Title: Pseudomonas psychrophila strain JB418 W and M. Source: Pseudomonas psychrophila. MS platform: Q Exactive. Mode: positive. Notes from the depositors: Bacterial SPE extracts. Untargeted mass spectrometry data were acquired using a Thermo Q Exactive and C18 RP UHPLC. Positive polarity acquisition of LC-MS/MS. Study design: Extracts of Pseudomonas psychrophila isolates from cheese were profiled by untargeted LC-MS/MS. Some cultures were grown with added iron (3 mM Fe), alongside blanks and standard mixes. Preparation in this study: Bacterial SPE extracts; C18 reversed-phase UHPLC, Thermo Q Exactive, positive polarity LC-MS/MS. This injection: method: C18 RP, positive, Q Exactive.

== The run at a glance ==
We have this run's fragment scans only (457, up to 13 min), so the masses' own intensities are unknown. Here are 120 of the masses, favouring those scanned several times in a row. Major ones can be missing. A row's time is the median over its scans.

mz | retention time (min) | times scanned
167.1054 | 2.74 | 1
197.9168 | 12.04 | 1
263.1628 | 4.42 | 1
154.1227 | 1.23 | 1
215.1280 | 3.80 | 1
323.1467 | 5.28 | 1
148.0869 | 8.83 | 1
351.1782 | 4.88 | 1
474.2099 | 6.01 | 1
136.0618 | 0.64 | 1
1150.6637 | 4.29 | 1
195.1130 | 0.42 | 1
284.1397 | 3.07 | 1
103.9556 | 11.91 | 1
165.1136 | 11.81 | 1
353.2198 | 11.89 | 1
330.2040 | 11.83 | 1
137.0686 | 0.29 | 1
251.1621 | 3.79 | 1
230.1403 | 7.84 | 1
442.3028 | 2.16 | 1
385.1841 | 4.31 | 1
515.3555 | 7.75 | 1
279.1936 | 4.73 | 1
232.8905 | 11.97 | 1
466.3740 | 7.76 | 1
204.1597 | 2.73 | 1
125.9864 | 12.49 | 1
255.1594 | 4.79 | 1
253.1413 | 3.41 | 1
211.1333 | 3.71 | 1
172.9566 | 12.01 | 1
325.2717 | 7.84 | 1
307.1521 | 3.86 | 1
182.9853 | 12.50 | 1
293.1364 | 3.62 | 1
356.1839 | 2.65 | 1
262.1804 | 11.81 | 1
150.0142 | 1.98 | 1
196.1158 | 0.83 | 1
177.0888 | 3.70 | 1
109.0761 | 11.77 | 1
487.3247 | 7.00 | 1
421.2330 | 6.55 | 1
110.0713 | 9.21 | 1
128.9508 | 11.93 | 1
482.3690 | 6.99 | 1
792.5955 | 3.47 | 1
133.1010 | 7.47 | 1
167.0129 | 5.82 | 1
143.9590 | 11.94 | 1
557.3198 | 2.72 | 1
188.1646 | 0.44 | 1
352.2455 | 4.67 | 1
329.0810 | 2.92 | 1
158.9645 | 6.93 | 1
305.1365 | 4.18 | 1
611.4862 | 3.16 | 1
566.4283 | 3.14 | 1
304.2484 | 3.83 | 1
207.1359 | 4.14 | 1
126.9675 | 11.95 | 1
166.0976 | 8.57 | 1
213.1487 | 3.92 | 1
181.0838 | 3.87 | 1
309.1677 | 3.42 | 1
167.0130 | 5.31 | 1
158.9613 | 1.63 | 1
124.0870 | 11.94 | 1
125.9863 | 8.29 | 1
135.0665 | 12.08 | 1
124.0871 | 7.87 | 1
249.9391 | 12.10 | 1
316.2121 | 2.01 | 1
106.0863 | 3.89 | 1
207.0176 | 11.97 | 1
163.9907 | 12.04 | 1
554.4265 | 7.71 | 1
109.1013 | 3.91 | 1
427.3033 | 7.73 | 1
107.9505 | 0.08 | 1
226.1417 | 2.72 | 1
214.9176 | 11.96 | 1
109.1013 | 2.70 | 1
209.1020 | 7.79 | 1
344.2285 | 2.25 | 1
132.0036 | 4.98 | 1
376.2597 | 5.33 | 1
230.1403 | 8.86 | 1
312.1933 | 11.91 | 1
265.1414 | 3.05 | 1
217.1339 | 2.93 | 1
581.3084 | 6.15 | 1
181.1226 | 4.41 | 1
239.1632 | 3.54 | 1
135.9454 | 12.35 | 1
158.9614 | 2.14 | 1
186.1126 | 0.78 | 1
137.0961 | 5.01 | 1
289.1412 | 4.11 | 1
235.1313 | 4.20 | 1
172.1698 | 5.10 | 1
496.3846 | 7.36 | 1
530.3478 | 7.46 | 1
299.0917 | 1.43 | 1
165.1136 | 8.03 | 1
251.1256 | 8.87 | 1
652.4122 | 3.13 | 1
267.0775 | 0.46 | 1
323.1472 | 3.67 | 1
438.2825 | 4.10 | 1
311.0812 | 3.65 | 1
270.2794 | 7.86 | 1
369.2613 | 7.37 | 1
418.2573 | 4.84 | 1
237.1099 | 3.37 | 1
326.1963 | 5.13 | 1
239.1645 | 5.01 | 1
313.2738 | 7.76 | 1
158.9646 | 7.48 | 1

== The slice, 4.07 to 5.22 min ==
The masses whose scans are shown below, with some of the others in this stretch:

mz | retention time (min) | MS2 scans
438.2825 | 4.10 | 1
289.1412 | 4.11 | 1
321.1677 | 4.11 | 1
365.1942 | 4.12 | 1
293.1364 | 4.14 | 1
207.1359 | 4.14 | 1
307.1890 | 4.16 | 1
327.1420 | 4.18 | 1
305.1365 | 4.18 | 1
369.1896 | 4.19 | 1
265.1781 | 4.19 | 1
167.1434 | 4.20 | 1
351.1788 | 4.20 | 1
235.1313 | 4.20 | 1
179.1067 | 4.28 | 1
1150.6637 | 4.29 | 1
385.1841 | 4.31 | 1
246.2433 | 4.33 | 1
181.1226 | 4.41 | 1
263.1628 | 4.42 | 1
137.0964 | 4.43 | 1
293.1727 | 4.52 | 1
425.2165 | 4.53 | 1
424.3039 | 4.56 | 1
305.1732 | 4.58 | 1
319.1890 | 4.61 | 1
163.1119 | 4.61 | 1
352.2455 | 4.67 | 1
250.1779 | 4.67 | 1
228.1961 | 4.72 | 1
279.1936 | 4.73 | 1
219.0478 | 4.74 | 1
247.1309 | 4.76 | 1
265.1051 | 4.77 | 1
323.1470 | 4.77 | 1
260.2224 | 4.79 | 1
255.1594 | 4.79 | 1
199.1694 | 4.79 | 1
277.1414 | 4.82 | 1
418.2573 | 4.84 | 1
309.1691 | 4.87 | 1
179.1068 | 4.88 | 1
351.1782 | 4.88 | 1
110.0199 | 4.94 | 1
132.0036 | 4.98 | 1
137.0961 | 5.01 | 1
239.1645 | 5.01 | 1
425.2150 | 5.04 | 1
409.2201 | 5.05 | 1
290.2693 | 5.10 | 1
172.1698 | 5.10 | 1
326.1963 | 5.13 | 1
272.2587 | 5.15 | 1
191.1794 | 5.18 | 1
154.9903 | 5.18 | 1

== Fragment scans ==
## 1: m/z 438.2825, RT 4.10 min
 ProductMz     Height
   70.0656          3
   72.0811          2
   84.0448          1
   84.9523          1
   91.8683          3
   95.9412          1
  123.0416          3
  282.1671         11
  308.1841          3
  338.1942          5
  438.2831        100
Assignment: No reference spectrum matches. Formula: undetermined. By mass alone: 84.0448 C4H6NO+, 72.0811 C4H10N+, 70.0656 C4H8N+. Possible markers: 70.0656 (proline immonium).

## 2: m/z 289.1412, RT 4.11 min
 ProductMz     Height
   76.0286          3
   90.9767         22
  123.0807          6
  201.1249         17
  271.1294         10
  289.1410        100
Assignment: Ion C15H22NaO4+, likely [M+Na]+ of C15H22O4; structure open.

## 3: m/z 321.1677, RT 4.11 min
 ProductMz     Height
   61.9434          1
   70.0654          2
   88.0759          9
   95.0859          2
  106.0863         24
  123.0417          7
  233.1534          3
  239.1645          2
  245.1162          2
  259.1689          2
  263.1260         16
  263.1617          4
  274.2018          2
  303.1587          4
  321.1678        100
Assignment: Composition C16H26NaO5+; not identified further. A better scan would help confirm this.

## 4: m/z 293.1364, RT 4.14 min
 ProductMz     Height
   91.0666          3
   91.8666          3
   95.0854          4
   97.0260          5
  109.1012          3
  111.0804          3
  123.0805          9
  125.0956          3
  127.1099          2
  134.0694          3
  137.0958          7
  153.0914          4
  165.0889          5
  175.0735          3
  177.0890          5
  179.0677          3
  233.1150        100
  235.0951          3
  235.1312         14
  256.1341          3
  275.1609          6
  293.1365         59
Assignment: Ion formula probably C14H22NaO5+. Estimated probability 0.79.
Peak formulas, by exact mass: 97.0260: C3H6NaO2+ | 123.0805: C8H11O+ | 137.0958: C9H13O+ | 153.0914: C9H13O2+ | 165.0889: C8H14NaO2+ | 177.0890: C9H14NaO2+ | 233.1150: C12H18NaO3+ (loss of C2H4O2) | 235.1312: C12H20NaO3+ (loss of C2H2O2) | 293.1365: precursor

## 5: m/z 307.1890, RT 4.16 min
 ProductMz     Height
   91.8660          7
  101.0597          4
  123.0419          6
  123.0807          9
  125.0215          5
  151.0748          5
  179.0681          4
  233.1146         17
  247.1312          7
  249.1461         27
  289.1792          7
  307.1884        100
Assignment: Ion formula probably C16H28NaO4+. Another ion of the same compound would help confirm this. Estimated probability 0.69.
Peak formulas, by exact mass: 101.0597: C5H9O2+ | 123.0419: C5H8NaO2+ | 123.0807: C8H11O+ | 125.0215: C4H6NaO3+ | 151.0748: C9H11O2+ | 179.0681: C8H12NaO3+ | 233.1146: C12H18NaO3+ (loss of C4H10O) | 247.1312: C13H20NaO3+ (loss of C3H8O) | 249.1461: C13H22NaO3+ (loss of C3H6O) | 307.1884: precursor

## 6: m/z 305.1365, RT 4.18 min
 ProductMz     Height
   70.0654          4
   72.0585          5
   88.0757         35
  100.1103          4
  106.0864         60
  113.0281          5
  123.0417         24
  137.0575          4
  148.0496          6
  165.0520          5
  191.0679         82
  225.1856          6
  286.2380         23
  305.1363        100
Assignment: Composition C15H22NaO5+; not identified further. Another ion of the same compound would help confirm this.

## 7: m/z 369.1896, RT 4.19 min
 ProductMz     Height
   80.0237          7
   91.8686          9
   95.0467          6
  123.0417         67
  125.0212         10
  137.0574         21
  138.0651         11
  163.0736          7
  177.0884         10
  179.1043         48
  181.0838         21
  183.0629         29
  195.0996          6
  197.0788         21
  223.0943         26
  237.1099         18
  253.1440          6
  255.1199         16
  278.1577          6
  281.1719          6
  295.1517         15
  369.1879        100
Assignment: Ion C17H30NaO7+, likely [M+Na]+ of C17H30O7; structure open. Estimated probability 0.80.
Peak formulas, by exact mass: 95.0467: C4H8NaO+ | 123.0417: C5H8NaO2+ | 125.0212: C4H6NaO3+ | 137.0574: C6H10NaO2+ | 163.0736: C8H12NaO2+ | 177.0884: C9H14NaO2+ | 179.1043: C9H16NaO2+ | 181.0838: C8H14NaO3+ | 183.0629: C7H12NaO4+ | 195.0996: C9H16NaO3+ | 197.0788: C8H14NaO4+ | 223.0943: C10H16NaO4+ | 237.1099: C11H18NaO4+ | 253.1440: C14H21O4+ | 255.1199: C11H20NaO5+ | 281.1719: C14H26NaO4+ (loss of C3H4O3) | 295.1517: C14H24NaO5+ (loss of C3H6O2) | 369.1879: precursor

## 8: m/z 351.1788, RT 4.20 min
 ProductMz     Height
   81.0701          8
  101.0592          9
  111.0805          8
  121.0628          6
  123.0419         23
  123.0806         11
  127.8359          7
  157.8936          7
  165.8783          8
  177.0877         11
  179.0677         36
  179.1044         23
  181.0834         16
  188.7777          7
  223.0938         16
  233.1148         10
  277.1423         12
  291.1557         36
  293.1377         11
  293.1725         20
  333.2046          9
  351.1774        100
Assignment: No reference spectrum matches. Formula: undetermined. By mass alone: 123.0806 C8H11O+, 111.0805 C7H11O+, 81.0701 C6H9+.

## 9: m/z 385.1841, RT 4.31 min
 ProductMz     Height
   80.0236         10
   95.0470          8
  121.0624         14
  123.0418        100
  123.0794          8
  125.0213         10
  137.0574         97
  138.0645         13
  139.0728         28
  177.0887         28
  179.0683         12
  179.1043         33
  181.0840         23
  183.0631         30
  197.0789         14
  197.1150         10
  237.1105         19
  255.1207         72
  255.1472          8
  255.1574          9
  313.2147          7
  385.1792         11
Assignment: Ion formula probably C17H30NaO8+. Estimated probability 0.60.
Peak formulas, by exact mass: 95.0470: C4H8NaO+ | 121.0624: C6H10NaO+ | 123.0418: C5H8NaO2+ | 125.0213: C4H6NaO3+ | 137.0574: C6H10NaO2+ | 139.0728: C6H12NaO2+ | 177.0887: C9H14NaO2+ | 179.0683: C8H12NaO3+ | 179.1043: C9H16NaO2+ | 181.0840: C8H14NaO3+ | 183.0631: C7H12NaO4+ | 197.0789: C8H14NaO4+ | 197.1150: C9H18NaO3+ | 237.1105: C11H18NaO4+ | 255.1207: C11H20NaO5+ | 255.1574: C12H24NaO4+ | 385.1792: precursor

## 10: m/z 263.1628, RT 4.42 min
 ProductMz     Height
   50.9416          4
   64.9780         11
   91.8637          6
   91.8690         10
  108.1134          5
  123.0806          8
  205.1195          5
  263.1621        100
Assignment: Ion formula probably C14H24NaO3+. Another ion of the same compound would help confirm this.

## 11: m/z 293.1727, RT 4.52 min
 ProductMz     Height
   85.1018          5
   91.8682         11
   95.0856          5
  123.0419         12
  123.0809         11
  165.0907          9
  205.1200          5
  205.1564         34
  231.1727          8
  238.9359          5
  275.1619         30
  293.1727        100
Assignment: Ion formula probably C15H26NaO4+. Estimated probability 0.90.
Peak formulas, by exact mass: 85.1018: C6H13+ | 95.0856: C7H11+ | 123.0419: C5H8NaO2+ | 123.0809: C8H11O+ | 165.0907: C10H13O2+ | 205.1200: C11H18NaO2+ (loss of C4H8O2) | 205.1564: C12H22NaO+ (loss of C3H4O3) | 231.1727: C14H24NaO+ (loss of CH2O3) | 275.1619: C15H24NaO3+ (loss of H2O) | 293.1727: precursor

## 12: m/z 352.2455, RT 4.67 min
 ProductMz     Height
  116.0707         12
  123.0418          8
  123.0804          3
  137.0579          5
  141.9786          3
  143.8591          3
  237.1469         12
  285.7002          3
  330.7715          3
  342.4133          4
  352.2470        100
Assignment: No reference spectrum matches. Formula: undetermined. By mass alone: 123.0804 C8H11O+, 116.0707 C5H10NO2+.

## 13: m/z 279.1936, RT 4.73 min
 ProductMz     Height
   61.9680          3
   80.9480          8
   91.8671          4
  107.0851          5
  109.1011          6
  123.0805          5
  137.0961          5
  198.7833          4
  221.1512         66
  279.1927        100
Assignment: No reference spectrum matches. Formula: undetermined. By mass alone: 137.0961 C9H13O+, 123.0805 C8H11O+, 109.1011 C8H13+.

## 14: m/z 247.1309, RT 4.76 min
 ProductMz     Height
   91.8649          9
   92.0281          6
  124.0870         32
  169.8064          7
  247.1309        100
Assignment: Ion formula probably C13H20NaO3+. Another ion of the same compound would help confirm this.

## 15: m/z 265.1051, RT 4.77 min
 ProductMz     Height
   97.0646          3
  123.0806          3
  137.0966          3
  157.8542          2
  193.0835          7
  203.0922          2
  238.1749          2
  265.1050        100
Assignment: Ion formula probably C12H18NaO5+. Estimated probability 0.71.
Ranked candidates for C12H18O5 [M+Na]+: diethyl 2-oxocyclohexane-1,1-dicarboxylate, CCOC(=O)C1(C(=O)OCC)CCCCC1=O: 0.09 | 1-(2-prop-2-enoyloxypropoxy)propan-2-yl prop-2-enoate, C=CC(=O)OC(C)COCC(C)OC(=O)C=C: 0.03 | none of these: 0.88
Peak formulas, by exact mass: 97.0646: C6H9O+ | 123.0806: C8H11O+ | 137.0966: C9H13O+ | 193.0835: C9H14NaO3+ (loss of C3H4O2) | 203.0922: C9H15O5+ (loss of C3H3Na) | 265.1050: precursor

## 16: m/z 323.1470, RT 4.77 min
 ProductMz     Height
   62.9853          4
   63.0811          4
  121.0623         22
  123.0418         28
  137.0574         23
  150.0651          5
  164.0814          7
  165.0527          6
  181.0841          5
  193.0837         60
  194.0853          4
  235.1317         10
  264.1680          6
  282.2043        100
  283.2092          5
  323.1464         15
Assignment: Ion formula probably C15H24NaO6+. Estimated probability 0.51.
Peak formulas, by exact mass: 121.0623: C6H10NaO+ | 123.0418: C5H8NaO2+ | 137.0574: C6H10NaO2+ | 165.0527: C7H10NaO3+ | 181.0841: C8H14NaO3+ | 193.0837: C9H14NaO3+ | 235.1317: C12H20NaO3+ (loss of C3H4O3) | 323.1464: precursor

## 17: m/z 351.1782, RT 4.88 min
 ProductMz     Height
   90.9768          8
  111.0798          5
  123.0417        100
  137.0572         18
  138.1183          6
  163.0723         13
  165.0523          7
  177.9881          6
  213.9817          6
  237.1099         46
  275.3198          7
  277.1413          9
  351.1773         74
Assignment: Ion formula probably C17H28NaO6+. Estimated probability 0.79.
Peak formulas, by exact mass: 111.0798: C7H11O+ | 123.0417: C5H8NaO2+ | 137.0572: C6H10NaO2+ | 163.0723: C8H12NaO2+ | 165.0523: C7H10NaO3+ | 237.1099: C11H18NaO4+ | 277.1413: C14H22NaO4+ (loss of C3H6O2) | 351.1773: precursor

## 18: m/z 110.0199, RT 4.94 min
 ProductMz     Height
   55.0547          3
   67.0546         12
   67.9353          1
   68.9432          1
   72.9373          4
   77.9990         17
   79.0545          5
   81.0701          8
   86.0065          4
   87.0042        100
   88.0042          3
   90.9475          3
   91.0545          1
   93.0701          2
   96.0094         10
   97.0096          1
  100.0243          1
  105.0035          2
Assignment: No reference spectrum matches. Formula: undetermined.

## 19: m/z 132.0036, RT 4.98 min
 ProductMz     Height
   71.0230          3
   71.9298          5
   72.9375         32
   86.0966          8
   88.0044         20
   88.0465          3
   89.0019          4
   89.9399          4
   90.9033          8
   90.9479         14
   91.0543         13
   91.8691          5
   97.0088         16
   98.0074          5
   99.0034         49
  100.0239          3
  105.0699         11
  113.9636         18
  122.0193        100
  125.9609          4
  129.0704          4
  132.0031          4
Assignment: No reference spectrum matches. Formula: undetermined.

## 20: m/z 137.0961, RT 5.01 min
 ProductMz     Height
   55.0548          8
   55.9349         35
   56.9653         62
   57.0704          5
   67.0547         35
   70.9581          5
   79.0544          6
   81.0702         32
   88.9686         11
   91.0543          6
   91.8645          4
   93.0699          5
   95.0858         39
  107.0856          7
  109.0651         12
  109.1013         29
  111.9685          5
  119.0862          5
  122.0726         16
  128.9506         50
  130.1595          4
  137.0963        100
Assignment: Composition C9H13O+; not identified further. Estimated probability 1.00.
Peak formulas, by exact mass: 55.0548: C4H7+ (loss of C5H6O) | 57.0704: C4H9+ (loss of C5H4O) | 67.0547: C5H7+ (loss of C4H6O) | 79.0544: C6H7+ (loss of C3H6O) | 81.0702: C6H9+ (loss of C3H4O) | 91.0543: C7H7+ (loss of C2H6O) | 93.0699: C7H9+ (loss of C2H4O) | 95.0858: C7H11+ (loss of C2H2O) | 107.0856: C8H11+ (loss of CH2O) | 109.0651: C7H9O+ (loss of C2H4) | 109.1013: C8H13+ (loss of CO) | 119.0862: C9H11+ (loss of H2O) | 122.0726: C8H10O+• | 137.0963: precursor

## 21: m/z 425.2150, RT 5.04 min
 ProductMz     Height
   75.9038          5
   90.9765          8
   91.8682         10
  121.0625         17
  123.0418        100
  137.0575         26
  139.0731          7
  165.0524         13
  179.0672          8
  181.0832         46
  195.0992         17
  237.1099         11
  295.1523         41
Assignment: Ion C20H34NaO8+, likely [M+Na]+ of C20H34O8; structure open. Estimated probability 0.89.
Peak formulas, by exact mass: 121.0625: C6H10NaO+ | 123.0418: C5H8NaO2+ | 137.0575: C6H10NaO2+ | 139.0731: C6H12NaO2+ | 165.0524: C7H10NaO3+ | 179.0672: C8H12NaO3+ | 181.0832: C8H14NaO3+ | 195.0992: C9H16NaO3+ | 237.1099: C11H18NaO4+ | 295.1523: C14H24NaO5+

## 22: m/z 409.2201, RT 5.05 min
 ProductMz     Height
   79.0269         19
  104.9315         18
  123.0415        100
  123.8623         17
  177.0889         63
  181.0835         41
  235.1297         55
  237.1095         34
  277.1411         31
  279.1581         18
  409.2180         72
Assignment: Ion formula probably C20H34NaO7+. Estimated probability 0.71.
Peak formulas, by exact mass: 123.0415: C5H8NaO2+ | 177.0889: C9H14NaO2+ | 181.0835: C8H14NaO3+ | 237.1095: C11H18NaO4+ | 277.1411: C14H22NaO4+ | 409.2180: precursor

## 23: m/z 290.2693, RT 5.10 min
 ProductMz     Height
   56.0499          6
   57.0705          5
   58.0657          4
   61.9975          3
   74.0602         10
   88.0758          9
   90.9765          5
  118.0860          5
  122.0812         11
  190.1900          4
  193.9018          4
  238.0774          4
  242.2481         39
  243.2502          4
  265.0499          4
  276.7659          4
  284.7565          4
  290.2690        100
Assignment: Ion C16H36NO3+, likely [M+H]+ of C16H35NO3; structure open. Estimated probability 0.87. Likely class: Organonitrogen compounds.
Ranked candidates for C16H35NO3 [M+H]+: N,N-bis(2-hydroxyethyl)dodecan-1-amine oxide, CCCCCCCCCCCC[N+]([O-])(CCO)CCO: 0.49 | none of these: 0.51
Peak formulas, by exact mass: 56.0499: C3H6N+ | 57.0705: C4H9+ | 58.0657: C3H8N+ | 74.0602: C3H8NO+ | 88.0758: C4H10NO+ | 118.0860: C5H12NO2+ | 122.0812: C4H12NO3+ | 242.2481: C15H32NO+ (loss of CH4O2) | 290.2690: precursor

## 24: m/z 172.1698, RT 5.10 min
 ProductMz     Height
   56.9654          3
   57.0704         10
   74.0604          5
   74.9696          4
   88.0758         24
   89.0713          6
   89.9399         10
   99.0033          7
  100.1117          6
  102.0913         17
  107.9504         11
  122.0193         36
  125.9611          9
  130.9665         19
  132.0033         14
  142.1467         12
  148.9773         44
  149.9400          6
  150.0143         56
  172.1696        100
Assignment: Ion C10H22NO+, likely [M+H]+ of C10H21NO; structure open. Some main peaks are unassigned, so the spectrum may be mixed.

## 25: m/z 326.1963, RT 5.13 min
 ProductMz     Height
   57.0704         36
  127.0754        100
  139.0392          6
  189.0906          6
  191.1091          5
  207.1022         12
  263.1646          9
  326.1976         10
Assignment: Ion formula probably C17H28NO5+. Estimated probability 0.76.
Peak formulas, by exact mass: 57.0704: C4H9+ | 127.0754: C7H11O2+ | 139.0392: C7H7O3+ | 207.1022: C12H15O3+ | 263.1646: C16H23O3+ (loss of CH5NO2) | 326.1976: precursor

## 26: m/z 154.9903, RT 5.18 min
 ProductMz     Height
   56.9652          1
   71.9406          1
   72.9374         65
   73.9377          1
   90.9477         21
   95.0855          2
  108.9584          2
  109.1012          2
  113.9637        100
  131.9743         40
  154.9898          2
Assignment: Reads as inorganic or metal-containing ion. Estimated probability 0.80.

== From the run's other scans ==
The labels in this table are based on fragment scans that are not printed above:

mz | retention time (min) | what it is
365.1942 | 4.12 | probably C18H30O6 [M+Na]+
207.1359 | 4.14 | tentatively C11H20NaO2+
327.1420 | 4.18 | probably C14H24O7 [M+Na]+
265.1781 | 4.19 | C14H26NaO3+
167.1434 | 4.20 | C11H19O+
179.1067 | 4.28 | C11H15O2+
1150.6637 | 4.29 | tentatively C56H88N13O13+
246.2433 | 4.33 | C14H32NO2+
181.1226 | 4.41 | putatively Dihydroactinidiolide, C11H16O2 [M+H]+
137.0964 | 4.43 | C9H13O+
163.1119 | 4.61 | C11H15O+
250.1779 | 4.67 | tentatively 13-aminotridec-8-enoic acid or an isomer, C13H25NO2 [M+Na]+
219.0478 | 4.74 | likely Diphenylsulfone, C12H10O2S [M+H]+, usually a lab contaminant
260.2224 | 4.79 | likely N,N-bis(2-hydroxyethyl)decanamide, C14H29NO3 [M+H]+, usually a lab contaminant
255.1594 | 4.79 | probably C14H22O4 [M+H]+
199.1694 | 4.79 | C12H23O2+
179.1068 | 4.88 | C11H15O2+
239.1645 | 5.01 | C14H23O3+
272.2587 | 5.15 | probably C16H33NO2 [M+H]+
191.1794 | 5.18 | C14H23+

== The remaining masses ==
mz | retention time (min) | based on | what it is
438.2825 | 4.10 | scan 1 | unknown
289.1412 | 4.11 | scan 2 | probably C15H22O4 [M+Na]+
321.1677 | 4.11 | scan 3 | probably C16H26NaO5+
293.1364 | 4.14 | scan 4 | tentatively C14H22NaO5+
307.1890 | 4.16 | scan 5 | tentatively C16H28NaO4+
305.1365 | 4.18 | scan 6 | probably C15H22NaO5+
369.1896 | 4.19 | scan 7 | probably C17H30O7 [M+Na]+
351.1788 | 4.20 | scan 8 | unknown
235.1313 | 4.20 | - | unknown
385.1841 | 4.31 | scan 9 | tentatively C17H30NaO8+
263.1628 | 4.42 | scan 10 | tentatively C14H24NaO3+
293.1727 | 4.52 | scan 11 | tentatively C15H26NaO4+
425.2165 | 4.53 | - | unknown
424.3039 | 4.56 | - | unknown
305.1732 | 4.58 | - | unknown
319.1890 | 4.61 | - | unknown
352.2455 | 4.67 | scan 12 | unknown
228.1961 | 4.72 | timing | probably [M+H]+ of the molecule that gives 250.1779 (tentatively 13-aminotridec-8-enoic acid or an isomer)
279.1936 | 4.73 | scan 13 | unknown
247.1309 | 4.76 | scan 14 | tentatively C13H20NaO3+
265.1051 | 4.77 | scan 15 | tentatively C12H18NaO5+
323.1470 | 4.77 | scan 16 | tentatively C15H24NaO6+
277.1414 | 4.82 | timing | probably [M+Na]+ of the molecule that gives 255.1594 (C14H22O4)
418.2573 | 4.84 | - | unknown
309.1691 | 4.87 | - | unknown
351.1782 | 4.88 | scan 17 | tentatively C17H28NaO6+
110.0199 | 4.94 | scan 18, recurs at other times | unknown (perhaps background, or a peak's tail)
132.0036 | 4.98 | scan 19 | unknown
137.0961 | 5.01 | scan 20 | C9H13O+
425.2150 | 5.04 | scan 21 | probably C20H34O8 [M+Na]+
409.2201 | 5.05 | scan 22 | tentatively C20H34NaO7+
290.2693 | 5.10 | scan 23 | probably C16H35NO3 [M+H]+
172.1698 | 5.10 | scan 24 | probably C10H21NO [M+H]+ (the spectrum may be mixed)
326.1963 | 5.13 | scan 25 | tentatively C17H28NO5+
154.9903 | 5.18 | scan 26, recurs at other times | probably an inorganic or metal-containing ion (perhaps background, or a peak's tail)

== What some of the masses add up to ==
- At 4.67 min, 2 masses probably come from one molecule, tentatively 13-aminotridec-8-enoic acid or an isomer (C13H25NO2): 250.1779 [M+Na]+ and 228.1961 [M+H]+.
- At 4.79 min, 2 masses probably come from one molecule, C14H22O4: 255.1594 [M+H]+ and 277.1414 [M+Na]+.